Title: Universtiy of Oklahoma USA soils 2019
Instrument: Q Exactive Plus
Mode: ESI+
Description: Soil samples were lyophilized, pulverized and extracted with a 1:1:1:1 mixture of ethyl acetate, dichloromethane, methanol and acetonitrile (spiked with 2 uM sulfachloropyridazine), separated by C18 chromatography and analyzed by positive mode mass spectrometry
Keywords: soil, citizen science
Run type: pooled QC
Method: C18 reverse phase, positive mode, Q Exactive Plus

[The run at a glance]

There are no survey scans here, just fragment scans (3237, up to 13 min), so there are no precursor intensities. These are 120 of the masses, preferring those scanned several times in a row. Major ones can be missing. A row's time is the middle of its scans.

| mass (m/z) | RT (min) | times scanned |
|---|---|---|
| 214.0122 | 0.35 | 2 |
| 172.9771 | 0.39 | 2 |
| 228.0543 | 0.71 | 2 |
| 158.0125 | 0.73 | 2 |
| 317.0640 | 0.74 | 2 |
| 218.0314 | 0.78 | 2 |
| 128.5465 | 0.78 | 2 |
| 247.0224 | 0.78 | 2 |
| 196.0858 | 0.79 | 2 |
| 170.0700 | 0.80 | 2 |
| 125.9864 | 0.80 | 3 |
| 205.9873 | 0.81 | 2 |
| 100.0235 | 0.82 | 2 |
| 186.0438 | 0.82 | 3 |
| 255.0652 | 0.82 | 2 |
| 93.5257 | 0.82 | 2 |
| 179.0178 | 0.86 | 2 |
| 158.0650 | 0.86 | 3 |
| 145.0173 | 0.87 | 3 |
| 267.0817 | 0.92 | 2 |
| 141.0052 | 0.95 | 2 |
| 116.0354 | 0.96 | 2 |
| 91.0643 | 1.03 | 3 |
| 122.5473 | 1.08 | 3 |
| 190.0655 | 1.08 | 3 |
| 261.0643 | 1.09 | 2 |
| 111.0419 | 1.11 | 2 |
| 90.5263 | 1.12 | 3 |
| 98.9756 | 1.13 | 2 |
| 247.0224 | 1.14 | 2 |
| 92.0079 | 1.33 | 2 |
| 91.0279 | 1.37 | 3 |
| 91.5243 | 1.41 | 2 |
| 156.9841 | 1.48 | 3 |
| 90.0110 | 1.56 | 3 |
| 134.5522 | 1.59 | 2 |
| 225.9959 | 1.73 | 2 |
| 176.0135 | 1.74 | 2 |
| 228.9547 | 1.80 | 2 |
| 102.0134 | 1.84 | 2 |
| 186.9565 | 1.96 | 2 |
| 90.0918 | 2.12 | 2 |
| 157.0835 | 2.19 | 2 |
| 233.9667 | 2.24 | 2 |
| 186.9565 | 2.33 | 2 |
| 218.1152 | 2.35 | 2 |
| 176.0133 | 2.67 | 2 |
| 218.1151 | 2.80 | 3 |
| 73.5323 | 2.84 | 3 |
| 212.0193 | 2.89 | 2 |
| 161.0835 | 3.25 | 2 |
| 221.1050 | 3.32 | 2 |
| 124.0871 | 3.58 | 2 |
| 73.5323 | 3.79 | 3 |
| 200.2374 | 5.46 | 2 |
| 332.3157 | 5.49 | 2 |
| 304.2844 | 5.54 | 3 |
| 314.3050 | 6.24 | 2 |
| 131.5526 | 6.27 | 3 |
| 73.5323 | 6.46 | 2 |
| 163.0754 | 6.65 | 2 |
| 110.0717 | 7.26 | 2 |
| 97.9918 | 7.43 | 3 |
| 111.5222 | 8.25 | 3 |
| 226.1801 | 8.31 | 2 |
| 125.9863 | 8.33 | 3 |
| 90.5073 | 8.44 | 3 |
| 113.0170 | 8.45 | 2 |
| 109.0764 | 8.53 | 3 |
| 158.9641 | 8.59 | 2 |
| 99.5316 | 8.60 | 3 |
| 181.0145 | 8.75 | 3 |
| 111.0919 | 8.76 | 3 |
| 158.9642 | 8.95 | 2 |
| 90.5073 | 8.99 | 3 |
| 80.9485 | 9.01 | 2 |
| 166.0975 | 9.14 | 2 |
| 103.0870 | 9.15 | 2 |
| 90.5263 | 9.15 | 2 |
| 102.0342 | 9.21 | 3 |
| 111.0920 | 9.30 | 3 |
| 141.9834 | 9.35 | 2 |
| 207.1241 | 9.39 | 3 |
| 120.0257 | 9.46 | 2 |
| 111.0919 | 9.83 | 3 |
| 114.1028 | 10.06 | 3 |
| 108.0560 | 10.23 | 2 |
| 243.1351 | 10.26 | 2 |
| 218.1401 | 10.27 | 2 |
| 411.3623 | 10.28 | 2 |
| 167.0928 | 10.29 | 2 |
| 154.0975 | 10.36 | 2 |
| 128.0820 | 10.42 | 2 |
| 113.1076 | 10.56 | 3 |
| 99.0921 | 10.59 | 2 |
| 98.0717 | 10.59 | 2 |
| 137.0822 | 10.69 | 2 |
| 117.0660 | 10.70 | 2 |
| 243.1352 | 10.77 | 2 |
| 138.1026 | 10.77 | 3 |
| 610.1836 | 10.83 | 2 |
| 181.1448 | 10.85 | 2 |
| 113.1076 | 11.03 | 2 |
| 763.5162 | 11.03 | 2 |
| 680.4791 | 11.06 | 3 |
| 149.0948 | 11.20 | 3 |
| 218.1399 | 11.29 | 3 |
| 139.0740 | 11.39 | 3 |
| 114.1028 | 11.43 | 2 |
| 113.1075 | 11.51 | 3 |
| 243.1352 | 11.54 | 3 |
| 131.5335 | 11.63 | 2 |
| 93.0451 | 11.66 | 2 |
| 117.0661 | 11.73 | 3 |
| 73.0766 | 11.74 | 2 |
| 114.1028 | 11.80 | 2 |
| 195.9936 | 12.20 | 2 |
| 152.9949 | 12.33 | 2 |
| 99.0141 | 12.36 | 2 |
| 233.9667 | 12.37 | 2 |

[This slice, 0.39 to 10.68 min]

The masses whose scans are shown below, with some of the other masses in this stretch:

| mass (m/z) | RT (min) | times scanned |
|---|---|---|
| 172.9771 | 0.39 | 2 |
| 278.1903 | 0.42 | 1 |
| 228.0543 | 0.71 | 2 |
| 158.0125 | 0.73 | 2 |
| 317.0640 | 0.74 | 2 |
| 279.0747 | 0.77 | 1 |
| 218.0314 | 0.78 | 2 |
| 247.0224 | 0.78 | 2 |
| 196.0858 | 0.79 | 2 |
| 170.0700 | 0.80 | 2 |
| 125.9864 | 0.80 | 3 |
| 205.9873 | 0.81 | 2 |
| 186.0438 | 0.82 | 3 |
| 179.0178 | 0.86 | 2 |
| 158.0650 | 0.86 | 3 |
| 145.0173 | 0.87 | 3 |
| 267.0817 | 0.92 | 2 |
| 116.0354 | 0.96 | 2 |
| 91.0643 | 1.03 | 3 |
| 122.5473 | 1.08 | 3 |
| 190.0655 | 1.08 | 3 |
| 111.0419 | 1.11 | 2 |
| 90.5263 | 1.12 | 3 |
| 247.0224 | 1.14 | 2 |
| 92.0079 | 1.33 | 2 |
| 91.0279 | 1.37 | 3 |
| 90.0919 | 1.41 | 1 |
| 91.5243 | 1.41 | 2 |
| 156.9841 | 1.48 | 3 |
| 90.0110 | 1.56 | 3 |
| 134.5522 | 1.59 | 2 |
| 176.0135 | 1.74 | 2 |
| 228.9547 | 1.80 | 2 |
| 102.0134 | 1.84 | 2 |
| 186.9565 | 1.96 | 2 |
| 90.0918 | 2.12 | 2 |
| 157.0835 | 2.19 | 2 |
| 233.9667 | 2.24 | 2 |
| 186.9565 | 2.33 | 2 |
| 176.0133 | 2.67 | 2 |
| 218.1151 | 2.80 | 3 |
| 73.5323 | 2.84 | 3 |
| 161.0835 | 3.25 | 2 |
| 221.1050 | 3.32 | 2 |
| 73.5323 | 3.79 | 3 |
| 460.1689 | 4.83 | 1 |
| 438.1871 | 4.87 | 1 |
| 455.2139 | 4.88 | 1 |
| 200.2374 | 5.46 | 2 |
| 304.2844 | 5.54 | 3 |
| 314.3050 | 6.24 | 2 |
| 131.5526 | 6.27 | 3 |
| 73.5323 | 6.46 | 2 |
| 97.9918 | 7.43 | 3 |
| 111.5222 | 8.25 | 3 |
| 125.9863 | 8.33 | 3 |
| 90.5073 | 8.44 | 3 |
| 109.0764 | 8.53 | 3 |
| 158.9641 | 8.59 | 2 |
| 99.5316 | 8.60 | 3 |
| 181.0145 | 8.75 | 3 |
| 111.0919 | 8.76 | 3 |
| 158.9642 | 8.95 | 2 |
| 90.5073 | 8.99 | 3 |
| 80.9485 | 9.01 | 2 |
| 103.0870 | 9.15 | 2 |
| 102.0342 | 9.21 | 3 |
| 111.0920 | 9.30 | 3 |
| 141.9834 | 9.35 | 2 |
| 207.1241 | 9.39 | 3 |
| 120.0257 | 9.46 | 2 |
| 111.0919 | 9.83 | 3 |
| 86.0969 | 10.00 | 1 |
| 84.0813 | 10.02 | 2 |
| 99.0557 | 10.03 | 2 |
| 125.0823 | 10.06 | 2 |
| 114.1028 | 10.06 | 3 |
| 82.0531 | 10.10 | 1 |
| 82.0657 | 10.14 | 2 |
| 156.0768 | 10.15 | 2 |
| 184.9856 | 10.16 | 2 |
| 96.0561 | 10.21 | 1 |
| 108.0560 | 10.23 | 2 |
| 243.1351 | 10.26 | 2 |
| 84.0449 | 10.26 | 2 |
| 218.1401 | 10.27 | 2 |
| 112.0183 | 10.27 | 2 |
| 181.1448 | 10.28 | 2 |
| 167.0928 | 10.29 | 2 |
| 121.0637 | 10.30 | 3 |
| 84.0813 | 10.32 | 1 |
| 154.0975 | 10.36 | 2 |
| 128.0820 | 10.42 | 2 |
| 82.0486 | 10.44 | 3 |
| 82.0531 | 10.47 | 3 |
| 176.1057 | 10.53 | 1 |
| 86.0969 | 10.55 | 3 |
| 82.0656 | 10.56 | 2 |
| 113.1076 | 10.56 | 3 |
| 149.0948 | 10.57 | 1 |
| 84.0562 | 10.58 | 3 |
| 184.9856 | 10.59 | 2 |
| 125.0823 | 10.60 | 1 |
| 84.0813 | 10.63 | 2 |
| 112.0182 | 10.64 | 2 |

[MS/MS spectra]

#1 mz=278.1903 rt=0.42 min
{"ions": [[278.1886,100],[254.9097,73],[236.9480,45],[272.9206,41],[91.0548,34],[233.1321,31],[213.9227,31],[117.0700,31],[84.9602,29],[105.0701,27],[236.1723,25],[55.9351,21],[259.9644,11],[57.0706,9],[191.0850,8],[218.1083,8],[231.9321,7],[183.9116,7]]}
Precursor loses C2H7N to 233.1321. Fragments with one fitting formula: 117.0700 C9H9+, 105.0701 C8H9+, 91.0548 C7H7+, 57.0706 C4H9+. Commonly read as 91.0548 (benzyl or tropylium), though other structures fit.

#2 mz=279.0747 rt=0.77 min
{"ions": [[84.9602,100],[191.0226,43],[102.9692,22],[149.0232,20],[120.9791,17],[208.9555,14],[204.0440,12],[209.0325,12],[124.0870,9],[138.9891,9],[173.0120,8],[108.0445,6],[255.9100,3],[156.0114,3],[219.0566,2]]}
Precursor loses C2H5NO2 to 204.0440. Fragments with one fitting formula: 124.0870 C6H10N3+, 108.0445 C6H6NO+.

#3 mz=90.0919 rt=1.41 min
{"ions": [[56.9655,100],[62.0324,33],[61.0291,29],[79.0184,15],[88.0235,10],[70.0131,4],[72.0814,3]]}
No annotation.

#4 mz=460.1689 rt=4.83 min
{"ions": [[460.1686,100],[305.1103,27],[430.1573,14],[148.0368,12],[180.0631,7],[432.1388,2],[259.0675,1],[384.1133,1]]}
No confident match or formula.

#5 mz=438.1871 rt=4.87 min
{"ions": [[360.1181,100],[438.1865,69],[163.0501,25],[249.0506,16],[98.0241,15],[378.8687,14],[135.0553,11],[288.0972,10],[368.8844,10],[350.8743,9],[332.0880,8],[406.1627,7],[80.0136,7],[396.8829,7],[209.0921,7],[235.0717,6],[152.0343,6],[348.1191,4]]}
Candidate ion formulas, none certain: C20H28N3O8+, score 0.38. Fragments with one fitting formula: 98.0241 C4H4NO2+, 80.0136 C4H2NO+.

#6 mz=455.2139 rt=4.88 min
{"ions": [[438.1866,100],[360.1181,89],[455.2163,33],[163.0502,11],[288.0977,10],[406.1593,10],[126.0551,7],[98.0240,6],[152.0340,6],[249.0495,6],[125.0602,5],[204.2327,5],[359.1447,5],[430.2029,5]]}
Fragments with one fitting formula: 126.0551 C6H8NO2+, 125.0602 C7H9O2+, 98.0240 C4H4NO2+.

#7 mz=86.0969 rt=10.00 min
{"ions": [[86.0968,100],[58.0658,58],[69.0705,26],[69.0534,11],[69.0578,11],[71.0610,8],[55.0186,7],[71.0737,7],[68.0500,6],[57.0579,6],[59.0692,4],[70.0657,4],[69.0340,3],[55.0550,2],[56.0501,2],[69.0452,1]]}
C5H12N+; most likely C5H11N as [M+H]+. No structure assigned. Estimated probability 0.78. Class: Organonitrogen compounds.
Fragment ions: m/z 86.0968 C5H12N+ (precursor); m/z 70.0657 C4H8N+; m/z 69.0705 C5H9+; m/z 58.0658 C3H8N+
Possible structures for C5H11N [M+H]+ (probability): 6% pentan-3-imine, CCC(=N)CC; 4% pentan-2-imine, CCCC(C)=N; 90% none of these

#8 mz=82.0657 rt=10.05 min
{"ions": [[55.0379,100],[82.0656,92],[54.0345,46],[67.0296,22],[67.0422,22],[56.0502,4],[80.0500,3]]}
C5H8N+; most likely C5H7N as [M+H]+. No structure assigned.

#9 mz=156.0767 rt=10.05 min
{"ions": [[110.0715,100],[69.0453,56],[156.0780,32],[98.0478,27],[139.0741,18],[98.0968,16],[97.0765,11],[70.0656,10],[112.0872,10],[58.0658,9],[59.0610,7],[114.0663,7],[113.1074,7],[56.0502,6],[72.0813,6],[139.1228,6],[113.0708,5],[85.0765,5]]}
C6H10N3O2+; most likely C6H9N3O2 as [M+H]+. No structure assigned. Estimated probability 0.85.
Fragment ions: m/z 156.0780 C6H10N3O2+ (precursor); m/z 139.0741 C6H9N3O+•; m/z 114.0663 C4H8N3O+; m/z 113.0708 C5H9N2O+; m/z 112.0872 C5H10N3+; m/z 110.0715 C5H8N3+; m/z 97.0765 C5H9N2+; m/z 85.0765 C4H9N2+; m/z 72.0813 C4H10N+; m/z 70.0656 C4H8N+; m/z 69.0453 C3H5N2+; m/z 59.0610 C2H7N2+; m/z 58.0658 C3H8N+; m/z 56.0502 C3H6N+
Possible structures for C6H9N3O2 [M+H]+ (probability): 13% histidine, NC(Cc1c[nH]cn1)C(=O)O; 7% 3-(1-Pyrazolyl)-alanine, NC(Cn1cccn1)C(=O)O; 7% 2-(pyrazol-1-ylamino)propanoic acid, CC(Nn1cccn1)C(=O)O; 73% none of these

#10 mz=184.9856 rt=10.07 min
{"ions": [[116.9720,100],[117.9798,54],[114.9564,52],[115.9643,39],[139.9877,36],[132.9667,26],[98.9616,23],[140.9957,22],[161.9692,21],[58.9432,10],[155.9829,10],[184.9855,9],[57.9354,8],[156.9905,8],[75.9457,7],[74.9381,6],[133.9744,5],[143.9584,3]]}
Reads as inorganic or metal-containing ion. Estimated probability 0.80.

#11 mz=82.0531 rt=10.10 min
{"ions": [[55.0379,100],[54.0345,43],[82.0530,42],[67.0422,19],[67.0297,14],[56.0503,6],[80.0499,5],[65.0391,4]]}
Fragments with one fitting formula: 67.0297 C3H3N2+, 54.0345 C3H4N+.

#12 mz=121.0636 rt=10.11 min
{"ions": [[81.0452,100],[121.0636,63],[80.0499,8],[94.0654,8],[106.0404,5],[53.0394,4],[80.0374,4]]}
Fragments with one fitting formula: 81.0452 C4H5N2+, 80.0499 C5H6N+.

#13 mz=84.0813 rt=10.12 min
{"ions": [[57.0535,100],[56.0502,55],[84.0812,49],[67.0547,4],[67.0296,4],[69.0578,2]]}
C5H10N+; most likely C5H9N as [M+H]+. No structure assigned.

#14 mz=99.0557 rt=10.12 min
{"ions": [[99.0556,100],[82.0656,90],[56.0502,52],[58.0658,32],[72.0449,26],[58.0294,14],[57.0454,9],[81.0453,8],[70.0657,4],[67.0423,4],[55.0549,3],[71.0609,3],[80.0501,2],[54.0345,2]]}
C4H7N2O+; most likely C4H6N2O as [M+H]+. No structure assigned.

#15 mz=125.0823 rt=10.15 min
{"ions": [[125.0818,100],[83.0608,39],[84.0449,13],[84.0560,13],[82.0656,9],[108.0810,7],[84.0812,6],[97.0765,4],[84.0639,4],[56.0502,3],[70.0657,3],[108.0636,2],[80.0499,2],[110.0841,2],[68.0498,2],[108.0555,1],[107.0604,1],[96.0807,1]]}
Fragments with one fitting formula: 108.0810 C7H10N+, 97.0765 C5H9N2+, 84.0812 C5H10N+, 84.0560 C3H6N3+, 84.0449 C4H6NO+, 83.0608 C4H7N2+, 82.0656 C5H8N+, 80.0499 C5H6N+, 70.0657 C4H8N+, 56.0502 C3H6N+. Commonly read as 84.0449 (glutamate or glutamine fragment), though other structures fit.

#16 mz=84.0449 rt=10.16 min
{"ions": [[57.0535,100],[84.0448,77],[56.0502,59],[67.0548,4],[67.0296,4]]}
Precursor loses CO to 56.0502. Fragments with one fitting formula: 56.0502 C3H6N+.

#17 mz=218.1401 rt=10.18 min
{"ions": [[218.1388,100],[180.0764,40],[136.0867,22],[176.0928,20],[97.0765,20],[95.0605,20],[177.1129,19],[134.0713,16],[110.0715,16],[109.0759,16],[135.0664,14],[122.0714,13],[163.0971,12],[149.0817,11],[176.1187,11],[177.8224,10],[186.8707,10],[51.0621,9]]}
Precursor loses C3H6 to 176.0928. Fragments with one fitting formula: 136.0867 C7H10N3+, 134.0713 C7H8N3+, 122.0714 C6H8N3+, 110.0715 C5H8N3+, 109.0759 C6H9N2+, 97.0765 C5H9N2+, 95.0605 C5H7N2+. Commonly read as 110.0715 (histidine immonium), though other structures fit.

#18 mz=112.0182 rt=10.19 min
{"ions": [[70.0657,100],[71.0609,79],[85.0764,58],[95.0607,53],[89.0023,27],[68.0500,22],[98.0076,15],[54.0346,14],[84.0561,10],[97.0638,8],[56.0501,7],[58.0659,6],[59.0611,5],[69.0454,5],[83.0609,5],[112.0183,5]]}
Unknown.

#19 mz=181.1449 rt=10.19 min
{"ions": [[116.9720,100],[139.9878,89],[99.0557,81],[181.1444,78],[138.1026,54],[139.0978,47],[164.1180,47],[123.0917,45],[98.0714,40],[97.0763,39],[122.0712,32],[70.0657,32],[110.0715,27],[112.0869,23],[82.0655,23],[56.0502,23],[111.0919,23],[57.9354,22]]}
Ion formula probably C9H17N4+. Estimated probability 0.68.
Fragment ions: m/z 181.1444 C9H17N4+ (precursor); m/z 164.1180 C9H14N3+; m/z 139.0978 C6H11N4+; m/z 138.1026 C7H12N3+; m/z 123.0917 C7H11N2+; m/z 122.0712 C6H8N3+; m/z 112.0869 C5H10N3+; m/z 111.0919 C6H11N2+; m/z 110.0715 C5H8N3+; m/z 98.0714 C4H8N3+; m/z 97.0763 C5H9N2+; m/z 82.0655 C5H8N+; m/z 70.0657 C4H8N+; m/z 56.0502 C3H6N+

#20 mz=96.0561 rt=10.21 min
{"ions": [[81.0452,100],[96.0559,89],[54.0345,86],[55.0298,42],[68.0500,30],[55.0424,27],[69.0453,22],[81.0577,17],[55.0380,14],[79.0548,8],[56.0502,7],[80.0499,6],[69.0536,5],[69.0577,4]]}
Ion formula probably C4H6N3+. Estimated probability 0.70.
Fragment ions: m/z 96.0559 C4H6N3+ (precursor); m/z 69.0453 C3H5N2+; m/z 56.0502 C3H6N+; m/z 55.0298 C2H3N2+; m/z 54.0345 C3H4N+
Possible structures for C4H5N3 [M+H]+ (probability): 14% 2-aminopyrimidine, Nc1ncccn1; 86% none of these

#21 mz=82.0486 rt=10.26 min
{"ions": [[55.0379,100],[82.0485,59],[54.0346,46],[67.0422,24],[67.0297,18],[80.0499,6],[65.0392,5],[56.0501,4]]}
Precursor loses HCN to 55.0379.

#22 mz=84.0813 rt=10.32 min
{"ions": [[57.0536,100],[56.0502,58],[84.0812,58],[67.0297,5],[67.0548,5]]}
C5H10N+; most likely C5H9N as [M+H]+. No structure assigned.

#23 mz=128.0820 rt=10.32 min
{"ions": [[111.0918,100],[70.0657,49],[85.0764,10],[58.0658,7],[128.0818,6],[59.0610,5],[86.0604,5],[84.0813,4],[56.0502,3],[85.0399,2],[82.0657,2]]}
Ion formula probably C5H10N3O+. Some main peaks are unassigned, so the spectrum may be mixed.

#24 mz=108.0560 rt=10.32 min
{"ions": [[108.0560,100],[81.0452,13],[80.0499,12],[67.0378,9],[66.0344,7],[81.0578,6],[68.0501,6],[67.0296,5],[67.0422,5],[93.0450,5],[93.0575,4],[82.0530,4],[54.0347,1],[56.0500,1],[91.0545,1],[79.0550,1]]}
Composition C5H6N3+; not identified further.

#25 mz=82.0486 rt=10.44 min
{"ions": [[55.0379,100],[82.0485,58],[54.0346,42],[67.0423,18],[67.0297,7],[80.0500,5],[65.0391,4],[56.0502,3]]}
Precursor loses HCN to 55.0379.

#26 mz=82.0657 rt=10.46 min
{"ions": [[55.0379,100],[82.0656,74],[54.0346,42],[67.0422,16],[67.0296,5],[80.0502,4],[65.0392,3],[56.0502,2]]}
C5H8N+; most likely C5H7N as [M+H]+. No structure assigned.

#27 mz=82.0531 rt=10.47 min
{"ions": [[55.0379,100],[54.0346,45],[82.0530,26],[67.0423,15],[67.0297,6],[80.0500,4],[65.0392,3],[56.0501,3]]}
Fragments with one fitting formula: 67.0297 C3H3N2+, 54.0346 C3H4N+.

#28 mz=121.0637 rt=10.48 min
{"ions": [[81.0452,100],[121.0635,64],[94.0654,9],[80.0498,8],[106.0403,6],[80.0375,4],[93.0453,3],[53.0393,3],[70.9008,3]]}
Fragments with one fitting formula: 106.0403 C5H4N3+, 81.0452 C4H5N2+, 80.0498 C5H6N+.

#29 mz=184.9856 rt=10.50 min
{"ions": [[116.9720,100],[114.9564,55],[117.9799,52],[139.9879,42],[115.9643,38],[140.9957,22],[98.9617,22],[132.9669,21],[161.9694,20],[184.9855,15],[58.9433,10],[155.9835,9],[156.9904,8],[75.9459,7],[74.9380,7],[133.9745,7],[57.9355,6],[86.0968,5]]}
Reads as inorganic or metal-containing ion. Estimated probability 0.80.

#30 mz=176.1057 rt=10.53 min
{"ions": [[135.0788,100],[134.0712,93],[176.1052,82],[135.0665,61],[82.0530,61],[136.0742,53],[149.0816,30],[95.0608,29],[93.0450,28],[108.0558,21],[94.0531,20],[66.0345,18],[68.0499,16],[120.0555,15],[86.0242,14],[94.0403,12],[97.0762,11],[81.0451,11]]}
Fragments with one fitting formula: 134.0712 C7H8N3+, 120.0555 C6H6N3+, 108.0558 C5H6N3+, 68.0499 C4H6N+, 66.0345 C4H4N+.

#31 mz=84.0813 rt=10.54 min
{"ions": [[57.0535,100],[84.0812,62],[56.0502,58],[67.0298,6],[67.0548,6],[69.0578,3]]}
C5H10N+; most likely C5H9N as [M+H]+. No structure assigned.

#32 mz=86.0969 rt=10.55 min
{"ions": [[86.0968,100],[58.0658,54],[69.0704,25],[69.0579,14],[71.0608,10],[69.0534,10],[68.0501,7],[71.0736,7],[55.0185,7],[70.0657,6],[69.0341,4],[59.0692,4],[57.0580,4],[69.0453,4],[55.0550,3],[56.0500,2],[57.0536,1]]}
C5H12N+; most likely C5H11N as [M+H]+. No structure assigned. Estimated probability 0.78.
Fragment ions: m/z 86.0968 C5H12N+ (precursor); m/z 70.0657 C4H8N+; m/z 69.0704 C5H9+; m/z 58.0658 C3H8N+; m/z 55.0550 C4H7+
Possible structures for C5H11N [M+H]+ (probability): 6% pentan-3-imine, CCC(=N)CC; 4% pentan-2-imine, CCCC(C)=N; 90% none of these

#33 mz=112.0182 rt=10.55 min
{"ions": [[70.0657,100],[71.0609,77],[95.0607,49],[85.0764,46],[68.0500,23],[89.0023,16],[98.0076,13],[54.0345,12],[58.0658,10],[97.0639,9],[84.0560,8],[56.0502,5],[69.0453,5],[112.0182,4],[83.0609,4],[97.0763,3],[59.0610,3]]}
Unassigned.

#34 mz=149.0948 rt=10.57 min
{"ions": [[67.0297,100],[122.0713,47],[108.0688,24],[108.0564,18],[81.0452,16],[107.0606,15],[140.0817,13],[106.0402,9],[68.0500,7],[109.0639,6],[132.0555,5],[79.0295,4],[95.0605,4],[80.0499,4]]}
Fragments with one fitting formula: 122.0713 C6H8N3+, 107.0606 C6H7N2+, 106.0402 C5H4N3+, 81.0452 C4H5N2+.

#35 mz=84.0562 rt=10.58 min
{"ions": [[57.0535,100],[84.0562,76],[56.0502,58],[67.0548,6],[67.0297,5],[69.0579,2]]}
Fragments with one fitting formula: 67.0548 C5H7+, 67.0297 C3H3N2+, 56.0502 C3H6N+.

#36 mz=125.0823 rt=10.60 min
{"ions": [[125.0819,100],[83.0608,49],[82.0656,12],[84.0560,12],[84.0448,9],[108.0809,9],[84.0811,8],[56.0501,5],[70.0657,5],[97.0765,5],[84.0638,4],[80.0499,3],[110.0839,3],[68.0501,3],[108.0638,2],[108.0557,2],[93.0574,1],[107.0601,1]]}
Candidate ion formulas, none certain: C5H9N4+, score 0.76. If right, neutral C5H8N4, [M+H]+. Assuming C5H9N4+: assigned ions: 84.0560 C3H6N3+, 83.0608 C4H7N2+, 70.0657 C4H8N+, 68.0501 C4H6N+, 56.0501 C3H6N+.

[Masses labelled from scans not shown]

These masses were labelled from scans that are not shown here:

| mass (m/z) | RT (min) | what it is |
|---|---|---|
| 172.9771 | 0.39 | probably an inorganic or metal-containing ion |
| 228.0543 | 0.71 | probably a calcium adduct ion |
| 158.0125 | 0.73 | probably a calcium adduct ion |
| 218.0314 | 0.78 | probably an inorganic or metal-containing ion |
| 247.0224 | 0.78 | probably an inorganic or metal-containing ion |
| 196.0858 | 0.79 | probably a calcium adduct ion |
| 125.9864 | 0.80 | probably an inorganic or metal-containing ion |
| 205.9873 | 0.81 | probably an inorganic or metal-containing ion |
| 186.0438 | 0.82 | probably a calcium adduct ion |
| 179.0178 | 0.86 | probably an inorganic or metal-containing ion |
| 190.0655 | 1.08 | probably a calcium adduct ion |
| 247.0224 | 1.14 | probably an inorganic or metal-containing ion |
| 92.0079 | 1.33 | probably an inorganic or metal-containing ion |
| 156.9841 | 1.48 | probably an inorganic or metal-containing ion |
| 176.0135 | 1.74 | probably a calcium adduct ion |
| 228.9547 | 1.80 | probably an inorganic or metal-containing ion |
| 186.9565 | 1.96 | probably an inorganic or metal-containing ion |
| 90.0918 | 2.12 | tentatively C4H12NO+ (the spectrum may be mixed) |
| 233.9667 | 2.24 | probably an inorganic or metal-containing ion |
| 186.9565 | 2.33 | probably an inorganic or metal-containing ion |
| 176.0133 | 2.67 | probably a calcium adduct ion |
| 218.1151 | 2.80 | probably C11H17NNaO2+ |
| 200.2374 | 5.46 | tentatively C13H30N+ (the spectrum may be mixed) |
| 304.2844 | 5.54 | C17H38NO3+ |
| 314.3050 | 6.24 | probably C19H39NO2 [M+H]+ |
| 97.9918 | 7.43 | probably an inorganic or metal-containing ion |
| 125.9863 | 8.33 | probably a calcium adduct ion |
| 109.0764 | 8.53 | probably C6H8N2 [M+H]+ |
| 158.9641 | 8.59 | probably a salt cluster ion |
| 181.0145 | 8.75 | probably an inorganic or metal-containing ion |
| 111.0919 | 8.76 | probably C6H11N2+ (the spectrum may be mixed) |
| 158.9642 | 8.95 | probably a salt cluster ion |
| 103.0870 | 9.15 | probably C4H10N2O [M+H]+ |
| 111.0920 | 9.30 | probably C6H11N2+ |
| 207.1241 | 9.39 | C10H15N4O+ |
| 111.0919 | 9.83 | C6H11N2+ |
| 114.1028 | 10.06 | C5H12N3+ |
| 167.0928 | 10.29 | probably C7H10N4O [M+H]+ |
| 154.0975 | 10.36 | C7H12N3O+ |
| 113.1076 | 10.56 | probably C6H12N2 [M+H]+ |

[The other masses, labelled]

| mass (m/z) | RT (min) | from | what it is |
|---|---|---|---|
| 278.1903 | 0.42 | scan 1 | unknown |
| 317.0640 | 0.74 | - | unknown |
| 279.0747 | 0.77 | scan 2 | unknown |
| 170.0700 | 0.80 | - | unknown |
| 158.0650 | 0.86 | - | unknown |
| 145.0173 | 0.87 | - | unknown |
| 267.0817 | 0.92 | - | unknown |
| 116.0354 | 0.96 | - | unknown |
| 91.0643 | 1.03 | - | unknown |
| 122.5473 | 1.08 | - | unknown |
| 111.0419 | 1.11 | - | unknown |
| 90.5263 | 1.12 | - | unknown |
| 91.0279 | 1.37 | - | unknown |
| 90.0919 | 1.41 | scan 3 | unknown |
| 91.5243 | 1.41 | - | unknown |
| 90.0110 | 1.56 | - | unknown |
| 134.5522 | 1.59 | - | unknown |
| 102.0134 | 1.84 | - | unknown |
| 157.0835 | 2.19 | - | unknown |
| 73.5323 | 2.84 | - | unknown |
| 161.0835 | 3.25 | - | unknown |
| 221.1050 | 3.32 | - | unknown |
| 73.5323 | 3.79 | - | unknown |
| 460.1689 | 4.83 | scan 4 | unknown |
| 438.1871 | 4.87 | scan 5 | unknown |
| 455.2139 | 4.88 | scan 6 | unknown |
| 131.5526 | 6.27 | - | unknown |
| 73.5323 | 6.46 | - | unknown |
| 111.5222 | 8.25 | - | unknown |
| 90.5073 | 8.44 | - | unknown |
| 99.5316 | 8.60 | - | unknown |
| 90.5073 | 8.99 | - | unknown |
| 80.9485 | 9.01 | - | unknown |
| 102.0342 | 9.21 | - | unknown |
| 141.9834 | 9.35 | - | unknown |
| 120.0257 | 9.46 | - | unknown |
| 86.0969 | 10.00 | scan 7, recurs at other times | probably C5H11N [M+H]+ (perhaps background, or a peak's tail) |
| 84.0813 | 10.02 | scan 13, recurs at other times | probably C5H9N [M+H]+ (perhaps background, or a peak's tail) |
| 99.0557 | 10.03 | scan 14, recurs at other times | probably C4H6N2O [M+H]+ (perhaps background, or a peak's tail) |
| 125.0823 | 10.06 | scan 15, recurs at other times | unknown (perhaps background, or a peak's tail) |
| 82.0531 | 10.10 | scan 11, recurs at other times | unknown (perhaps background, or a peak's tail) |
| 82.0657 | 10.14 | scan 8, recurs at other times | probably C5H7N [M+H]+ (perhaps background, or a peak's tail) |
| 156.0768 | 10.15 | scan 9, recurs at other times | probably C6H9N3O2 [M+H]+ (perhaps background, or a peak's tail) |
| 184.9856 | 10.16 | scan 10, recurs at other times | probably an inorganic or metal-containing ion (perhaps background, or a peak's tail) |
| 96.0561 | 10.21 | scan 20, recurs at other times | tentatively C4H6N3+ (perhaps background, or a peak's tail) |
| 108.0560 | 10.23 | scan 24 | probably C5H6N3+ |
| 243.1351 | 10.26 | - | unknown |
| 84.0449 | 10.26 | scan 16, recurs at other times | unknown (perhaps background, or a peak's tail) |
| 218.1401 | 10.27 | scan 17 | unknown |
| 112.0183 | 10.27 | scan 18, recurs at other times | unknown (perhaps background, or a peak's tail) |
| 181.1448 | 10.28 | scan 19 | tentatively C9H17N4+ |
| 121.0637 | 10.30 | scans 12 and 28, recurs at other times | unknown (perhaps background, or a peak's tail) |
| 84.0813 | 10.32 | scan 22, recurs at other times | probably C5H9N [M+H]+ (perhaps background, or a peak's tail) |
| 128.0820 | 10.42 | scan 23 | tentatively C5H10N3O+ (the spectrum may be mixed) |
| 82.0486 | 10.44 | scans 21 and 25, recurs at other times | unknown (perhaps background, or a peak's tail) |
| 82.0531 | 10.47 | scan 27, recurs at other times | unknown (perhaps background, or a peak's tail) |
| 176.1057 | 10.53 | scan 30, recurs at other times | unknown (perhaps background, or a peak's tail) |
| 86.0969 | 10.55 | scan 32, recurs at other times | probably C5H11N [M+H]+ (perhaps background, or a peak's tail) |
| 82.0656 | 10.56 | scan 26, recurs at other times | probably C5H7N [M+H]+ (perhaps background, or a peak's tail) |
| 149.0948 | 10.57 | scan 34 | unknown |
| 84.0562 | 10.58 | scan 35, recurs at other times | unknown (perhaps background, or a peak's tail) |
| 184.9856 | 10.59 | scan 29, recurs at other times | probably an inorganic or metal-containing ion (perhaps background, or a peak's tail) |
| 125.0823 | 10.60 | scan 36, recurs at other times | unknown (perhaps background, or a peak's tail) |
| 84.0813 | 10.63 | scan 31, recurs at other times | probably C5H9N [M+H]+ (perhaps background, or a peak's tail) |
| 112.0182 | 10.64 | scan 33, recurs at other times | unknown (perhaps background, or a peak's tail) |